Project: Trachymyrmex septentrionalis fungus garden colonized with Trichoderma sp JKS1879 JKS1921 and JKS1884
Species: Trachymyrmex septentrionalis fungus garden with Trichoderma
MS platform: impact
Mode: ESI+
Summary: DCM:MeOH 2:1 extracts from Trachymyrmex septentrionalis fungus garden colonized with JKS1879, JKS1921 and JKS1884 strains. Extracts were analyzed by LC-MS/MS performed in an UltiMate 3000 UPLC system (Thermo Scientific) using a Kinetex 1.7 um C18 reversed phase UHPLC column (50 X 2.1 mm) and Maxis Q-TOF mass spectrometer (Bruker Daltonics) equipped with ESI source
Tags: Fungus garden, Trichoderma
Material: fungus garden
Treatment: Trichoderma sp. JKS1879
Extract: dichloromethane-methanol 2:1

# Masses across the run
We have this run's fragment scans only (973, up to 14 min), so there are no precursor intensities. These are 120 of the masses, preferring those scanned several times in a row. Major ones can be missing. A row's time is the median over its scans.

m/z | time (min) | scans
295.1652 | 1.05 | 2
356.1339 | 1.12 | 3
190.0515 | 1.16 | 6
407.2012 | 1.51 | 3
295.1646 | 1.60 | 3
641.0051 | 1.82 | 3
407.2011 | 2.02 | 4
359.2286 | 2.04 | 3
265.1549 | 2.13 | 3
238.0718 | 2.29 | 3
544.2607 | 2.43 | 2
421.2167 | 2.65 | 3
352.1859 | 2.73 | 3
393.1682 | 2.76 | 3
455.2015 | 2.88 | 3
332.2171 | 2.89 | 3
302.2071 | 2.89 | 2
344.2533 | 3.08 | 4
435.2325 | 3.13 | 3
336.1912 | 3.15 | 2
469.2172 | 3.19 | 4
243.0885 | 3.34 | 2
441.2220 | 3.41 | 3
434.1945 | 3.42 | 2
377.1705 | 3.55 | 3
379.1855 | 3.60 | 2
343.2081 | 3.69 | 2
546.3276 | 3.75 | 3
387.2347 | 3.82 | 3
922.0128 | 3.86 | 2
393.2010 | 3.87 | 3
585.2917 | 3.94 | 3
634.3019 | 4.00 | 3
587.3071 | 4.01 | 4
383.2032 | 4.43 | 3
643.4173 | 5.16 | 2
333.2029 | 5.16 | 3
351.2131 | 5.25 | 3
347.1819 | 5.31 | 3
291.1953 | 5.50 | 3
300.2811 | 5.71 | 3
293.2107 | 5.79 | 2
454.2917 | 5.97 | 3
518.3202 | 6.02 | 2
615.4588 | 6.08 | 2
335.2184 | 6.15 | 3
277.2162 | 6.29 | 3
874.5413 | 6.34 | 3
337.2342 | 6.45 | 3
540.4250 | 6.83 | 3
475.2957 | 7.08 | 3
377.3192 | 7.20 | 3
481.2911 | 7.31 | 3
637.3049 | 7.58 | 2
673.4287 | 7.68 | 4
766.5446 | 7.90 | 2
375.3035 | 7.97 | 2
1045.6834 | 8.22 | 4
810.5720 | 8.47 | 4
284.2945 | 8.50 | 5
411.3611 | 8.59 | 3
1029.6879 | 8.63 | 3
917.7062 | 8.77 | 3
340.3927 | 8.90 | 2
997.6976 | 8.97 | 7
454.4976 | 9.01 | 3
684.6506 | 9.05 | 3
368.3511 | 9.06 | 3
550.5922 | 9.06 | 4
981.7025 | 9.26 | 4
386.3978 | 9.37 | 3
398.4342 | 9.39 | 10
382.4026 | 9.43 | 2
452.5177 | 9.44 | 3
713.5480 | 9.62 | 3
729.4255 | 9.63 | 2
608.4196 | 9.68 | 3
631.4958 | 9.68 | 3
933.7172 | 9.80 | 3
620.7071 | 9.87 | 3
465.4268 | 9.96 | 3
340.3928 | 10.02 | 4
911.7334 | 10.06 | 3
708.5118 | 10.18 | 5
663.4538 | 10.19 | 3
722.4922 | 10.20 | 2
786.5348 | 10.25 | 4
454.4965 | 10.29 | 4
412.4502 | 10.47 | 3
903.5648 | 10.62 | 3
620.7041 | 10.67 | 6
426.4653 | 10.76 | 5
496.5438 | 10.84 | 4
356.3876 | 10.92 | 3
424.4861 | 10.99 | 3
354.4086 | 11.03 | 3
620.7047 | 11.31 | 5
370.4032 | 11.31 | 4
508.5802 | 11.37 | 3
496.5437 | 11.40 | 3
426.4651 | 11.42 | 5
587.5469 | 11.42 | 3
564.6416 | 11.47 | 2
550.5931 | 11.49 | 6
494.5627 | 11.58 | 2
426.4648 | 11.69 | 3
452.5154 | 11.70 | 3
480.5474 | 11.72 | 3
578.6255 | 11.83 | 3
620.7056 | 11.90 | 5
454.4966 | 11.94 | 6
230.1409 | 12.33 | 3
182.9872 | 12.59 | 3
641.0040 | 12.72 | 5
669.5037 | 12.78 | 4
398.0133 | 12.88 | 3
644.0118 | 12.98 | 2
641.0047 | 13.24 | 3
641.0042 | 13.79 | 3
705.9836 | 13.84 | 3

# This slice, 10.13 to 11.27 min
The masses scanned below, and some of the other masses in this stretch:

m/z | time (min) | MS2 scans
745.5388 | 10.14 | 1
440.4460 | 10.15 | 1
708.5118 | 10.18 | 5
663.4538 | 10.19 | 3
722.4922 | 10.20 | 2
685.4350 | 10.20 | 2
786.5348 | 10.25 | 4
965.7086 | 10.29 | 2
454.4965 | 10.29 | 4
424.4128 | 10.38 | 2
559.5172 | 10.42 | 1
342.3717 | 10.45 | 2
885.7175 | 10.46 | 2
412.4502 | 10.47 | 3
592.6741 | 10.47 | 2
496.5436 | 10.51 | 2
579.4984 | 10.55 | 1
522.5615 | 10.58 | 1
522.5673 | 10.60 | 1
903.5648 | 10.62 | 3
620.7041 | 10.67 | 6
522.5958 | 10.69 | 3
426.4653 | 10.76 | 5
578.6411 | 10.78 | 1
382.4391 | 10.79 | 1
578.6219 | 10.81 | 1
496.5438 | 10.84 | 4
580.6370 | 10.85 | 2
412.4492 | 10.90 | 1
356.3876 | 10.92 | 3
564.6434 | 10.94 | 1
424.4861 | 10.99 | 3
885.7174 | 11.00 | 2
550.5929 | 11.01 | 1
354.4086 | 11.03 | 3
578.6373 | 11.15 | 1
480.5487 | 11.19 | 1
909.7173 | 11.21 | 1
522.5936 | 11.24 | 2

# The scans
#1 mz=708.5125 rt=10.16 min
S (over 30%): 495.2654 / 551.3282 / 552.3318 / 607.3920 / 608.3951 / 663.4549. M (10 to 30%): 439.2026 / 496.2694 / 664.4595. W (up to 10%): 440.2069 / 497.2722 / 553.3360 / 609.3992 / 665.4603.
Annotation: Formula candidates: C37H75NO9P+, score 0.13. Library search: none.

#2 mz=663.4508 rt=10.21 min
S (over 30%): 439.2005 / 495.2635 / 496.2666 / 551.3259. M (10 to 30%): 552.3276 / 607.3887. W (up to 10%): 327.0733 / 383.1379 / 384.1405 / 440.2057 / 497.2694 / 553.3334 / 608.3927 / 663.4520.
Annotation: Ion formula probably C42H64O4P+. This ion alone may not settle the call.

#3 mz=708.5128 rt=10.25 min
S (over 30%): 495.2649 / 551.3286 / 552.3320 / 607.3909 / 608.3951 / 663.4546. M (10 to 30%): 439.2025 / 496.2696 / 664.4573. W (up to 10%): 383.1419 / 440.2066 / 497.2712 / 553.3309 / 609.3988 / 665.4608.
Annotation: Formula candidates: C37H75NO9P+, score 0.17. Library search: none.

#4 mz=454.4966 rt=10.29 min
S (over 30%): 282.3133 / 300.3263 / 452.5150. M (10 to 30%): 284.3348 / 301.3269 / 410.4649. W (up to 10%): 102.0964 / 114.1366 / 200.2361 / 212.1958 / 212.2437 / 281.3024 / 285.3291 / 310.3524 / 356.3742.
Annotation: Ion formula probably C30H64NO+. This scan alone may not settle the call.

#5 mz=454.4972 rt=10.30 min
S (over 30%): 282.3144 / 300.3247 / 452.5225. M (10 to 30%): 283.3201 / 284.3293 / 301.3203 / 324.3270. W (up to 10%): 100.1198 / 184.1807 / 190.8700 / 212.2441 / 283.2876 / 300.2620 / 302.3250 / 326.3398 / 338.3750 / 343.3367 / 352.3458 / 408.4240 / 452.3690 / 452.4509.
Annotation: Ion formula probably C30H64NO+. This scan alone may not settle the call.

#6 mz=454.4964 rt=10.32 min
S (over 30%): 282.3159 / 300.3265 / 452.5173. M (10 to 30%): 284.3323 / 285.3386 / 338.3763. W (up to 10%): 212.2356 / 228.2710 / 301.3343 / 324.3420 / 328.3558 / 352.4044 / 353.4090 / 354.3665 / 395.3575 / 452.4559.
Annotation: Ion formula probably C30H64NO+. This scan alone may not settle the call.
Annotated peaks:
  300.3265 C19H42NO+
  284.3323 C19H42N+
  282.3159 C19H40N+

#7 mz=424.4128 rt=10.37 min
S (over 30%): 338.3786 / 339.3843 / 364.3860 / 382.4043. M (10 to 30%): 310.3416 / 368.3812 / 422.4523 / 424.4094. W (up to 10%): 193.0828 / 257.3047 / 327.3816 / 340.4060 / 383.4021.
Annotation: Ion formula probably C27H54NO2+. This scan alone may not settle the call.
Annotated peaks:
  382.4043 C25H52NO+ (loss of C2H2O)
  338.3786 C23H48N+ (loss of C4H6O2)

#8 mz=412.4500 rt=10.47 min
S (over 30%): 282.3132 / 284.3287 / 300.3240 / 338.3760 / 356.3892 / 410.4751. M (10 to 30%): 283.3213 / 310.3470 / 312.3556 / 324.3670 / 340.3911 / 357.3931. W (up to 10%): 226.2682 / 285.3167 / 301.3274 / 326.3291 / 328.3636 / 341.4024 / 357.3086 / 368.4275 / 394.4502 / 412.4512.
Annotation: Ion formula probably C27H58NO+. This scan alone may not settle the call.

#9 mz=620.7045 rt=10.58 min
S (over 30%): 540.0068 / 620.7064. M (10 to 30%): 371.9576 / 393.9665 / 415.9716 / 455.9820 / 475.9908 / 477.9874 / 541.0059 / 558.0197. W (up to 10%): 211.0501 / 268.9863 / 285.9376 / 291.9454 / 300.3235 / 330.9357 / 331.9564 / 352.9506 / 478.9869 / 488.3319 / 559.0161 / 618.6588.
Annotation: Reads as inorganic or metal-containing ion.

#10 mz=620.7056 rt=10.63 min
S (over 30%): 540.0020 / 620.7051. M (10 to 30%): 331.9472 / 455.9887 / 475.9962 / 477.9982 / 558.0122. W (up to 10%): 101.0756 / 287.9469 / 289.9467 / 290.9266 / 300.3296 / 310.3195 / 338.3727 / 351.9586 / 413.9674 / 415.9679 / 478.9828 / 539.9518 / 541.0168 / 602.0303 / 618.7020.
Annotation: Reads as inorganic or metal-containing ion. This scan alone may not settle the call.

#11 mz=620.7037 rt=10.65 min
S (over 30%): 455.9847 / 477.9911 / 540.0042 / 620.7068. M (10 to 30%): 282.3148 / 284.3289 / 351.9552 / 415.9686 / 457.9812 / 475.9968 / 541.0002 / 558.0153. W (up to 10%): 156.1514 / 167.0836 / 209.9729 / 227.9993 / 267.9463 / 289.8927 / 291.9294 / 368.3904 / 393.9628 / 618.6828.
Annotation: Reads as inorganic or metal-containing ion. This scan alone may not settle the call.

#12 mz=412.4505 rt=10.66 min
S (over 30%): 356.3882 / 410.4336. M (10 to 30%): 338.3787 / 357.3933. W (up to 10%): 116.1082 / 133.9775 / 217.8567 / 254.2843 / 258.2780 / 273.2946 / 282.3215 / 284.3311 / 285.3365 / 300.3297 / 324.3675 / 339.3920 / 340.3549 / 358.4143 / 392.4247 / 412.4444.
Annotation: The ion is C27H58NO+. This scan alone may not settle the call.
Annotated peaks:
  356.3882 C23H50NO+ (loss of C4H8)
  338.3787 C23H48N+ (loss of C4H10O)
  300.3297 C19H42NO+
  284.3311 C19H42N+
  254.2843 C17H36N+

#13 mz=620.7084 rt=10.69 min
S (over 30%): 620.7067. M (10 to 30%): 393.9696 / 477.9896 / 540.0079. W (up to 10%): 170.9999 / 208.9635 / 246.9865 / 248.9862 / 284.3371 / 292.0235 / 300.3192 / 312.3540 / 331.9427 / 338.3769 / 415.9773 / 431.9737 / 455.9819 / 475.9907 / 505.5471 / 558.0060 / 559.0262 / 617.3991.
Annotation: Reads as inorganic or metal-containing ion. This scan alone may not settle the call.

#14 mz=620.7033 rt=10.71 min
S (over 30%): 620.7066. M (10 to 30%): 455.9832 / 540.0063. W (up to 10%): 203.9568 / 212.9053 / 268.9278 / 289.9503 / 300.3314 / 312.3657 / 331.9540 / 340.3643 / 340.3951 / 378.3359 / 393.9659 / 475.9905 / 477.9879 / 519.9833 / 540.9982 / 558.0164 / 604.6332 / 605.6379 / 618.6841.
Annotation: Reads as inorganic or metal-containing ion. This scan alone may not settle the call.

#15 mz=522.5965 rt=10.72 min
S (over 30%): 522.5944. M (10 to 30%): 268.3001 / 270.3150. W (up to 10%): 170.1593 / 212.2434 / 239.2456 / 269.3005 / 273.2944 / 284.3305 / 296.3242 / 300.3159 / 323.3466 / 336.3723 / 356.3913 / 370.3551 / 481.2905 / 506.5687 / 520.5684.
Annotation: Formula candidates: C36H76N+, score 0.26. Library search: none.

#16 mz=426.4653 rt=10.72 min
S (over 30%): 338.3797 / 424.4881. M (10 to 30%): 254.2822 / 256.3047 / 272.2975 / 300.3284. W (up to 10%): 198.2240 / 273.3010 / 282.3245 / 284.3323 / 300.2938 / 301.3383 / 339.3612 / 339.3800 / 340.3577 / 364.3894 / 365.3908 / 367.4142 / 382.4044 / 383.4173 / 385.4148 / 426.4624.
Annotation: Ion formula probably C28H60NO+. The call may need more than this one scan.

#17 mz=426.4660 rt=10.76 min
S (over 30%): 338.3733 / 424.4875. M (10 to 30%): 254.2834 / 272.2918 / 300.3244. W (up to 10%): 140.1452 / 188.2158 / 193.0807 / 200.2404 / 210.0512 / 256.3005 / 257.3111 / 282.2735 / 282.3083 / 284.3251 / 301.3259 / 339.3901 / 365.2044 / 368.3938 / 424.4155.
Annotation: Ion formula probably C28H60NO+. The call may need more than this one scan. Much of the strong signal is not assigned to this ion.

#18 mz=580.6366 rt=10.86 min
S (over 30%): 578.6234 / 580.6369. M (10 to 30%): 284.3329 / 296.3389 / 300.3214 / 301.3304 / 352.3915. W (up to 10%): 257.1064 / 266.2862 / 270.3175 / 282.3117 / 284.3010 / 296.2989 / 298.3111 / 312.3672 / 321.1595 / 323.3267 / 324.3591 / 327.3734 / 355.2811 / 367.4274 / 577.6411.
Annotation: Formula candidates: C39H82NO+, score 0.19. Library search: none.

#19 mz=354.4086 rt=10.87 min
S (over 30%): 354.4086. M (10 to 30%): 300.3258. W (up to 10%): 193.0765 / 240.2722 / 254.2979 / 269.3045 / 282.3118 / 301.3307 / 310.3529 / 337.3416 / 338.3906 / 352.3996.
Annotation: Ion formula probably C24H52N+. This scan alone may not settle the call.

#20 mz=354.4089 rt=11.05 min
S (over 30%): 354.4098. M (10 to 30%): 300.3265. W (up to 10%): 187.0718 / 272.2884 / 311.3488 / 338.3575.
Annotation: Ion formula probably C24H52N+.

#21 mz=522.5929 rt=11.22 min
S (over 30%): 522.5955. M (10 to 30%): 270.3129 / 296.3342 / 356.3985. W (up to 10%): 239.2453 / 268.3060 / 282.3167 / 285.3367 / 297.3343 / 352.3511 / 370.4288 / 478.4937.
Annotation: Ion formula probably C36H76N+. This scan alone may not settle the call.

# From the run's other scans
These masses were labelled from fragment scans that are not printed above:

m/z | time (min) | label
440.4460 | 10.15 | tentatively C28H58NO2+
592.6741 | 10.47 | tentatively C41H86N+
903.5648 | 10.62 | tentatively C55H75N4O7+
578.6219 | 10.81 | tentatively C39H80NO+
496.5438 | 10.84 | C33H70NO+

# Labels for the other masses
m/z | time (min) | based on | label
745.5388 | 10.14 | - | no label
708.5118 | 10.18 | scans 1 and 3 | no label
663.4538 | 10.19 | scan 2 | tentatively C42H64O4P+
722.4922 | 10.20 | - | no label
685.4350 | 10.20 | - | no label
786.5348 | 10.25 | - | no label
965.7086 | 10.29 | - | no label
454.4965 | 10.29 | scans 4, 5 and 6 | tentatively C30H64NO+
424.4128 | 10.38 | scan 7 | tentatively C27H54NO2+
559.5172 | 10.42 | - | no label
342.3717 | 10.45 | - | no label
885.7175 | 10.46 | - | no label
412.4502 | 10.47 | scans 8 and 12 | tentatively C27H58NO+
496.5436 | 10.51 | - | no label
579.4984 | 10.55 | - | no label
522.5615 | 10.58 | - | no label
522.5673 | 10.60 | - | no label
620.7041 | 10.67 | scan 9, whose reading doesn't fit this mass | no label
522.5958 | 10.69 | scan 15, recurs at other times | no label (perhaps background, or a peak's tail)
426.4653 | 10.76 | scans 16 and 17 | tentatively C28H60NO+
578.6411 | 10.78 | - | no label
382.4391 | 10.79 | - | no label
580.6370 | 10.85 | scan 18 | no label
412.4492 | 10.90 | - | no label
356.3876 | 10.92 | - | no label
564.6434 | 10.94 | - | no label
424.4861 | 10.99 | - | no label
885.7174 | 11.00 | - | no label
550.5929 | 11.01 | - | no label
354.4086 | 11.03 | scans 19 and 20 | tentatively C24H52N+
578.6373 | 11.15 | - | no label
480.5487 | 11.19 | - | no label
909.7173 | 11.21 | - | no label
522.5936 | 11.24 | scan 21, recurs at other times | tentatively C36H76N+ (perhaps background, or a peak's tail)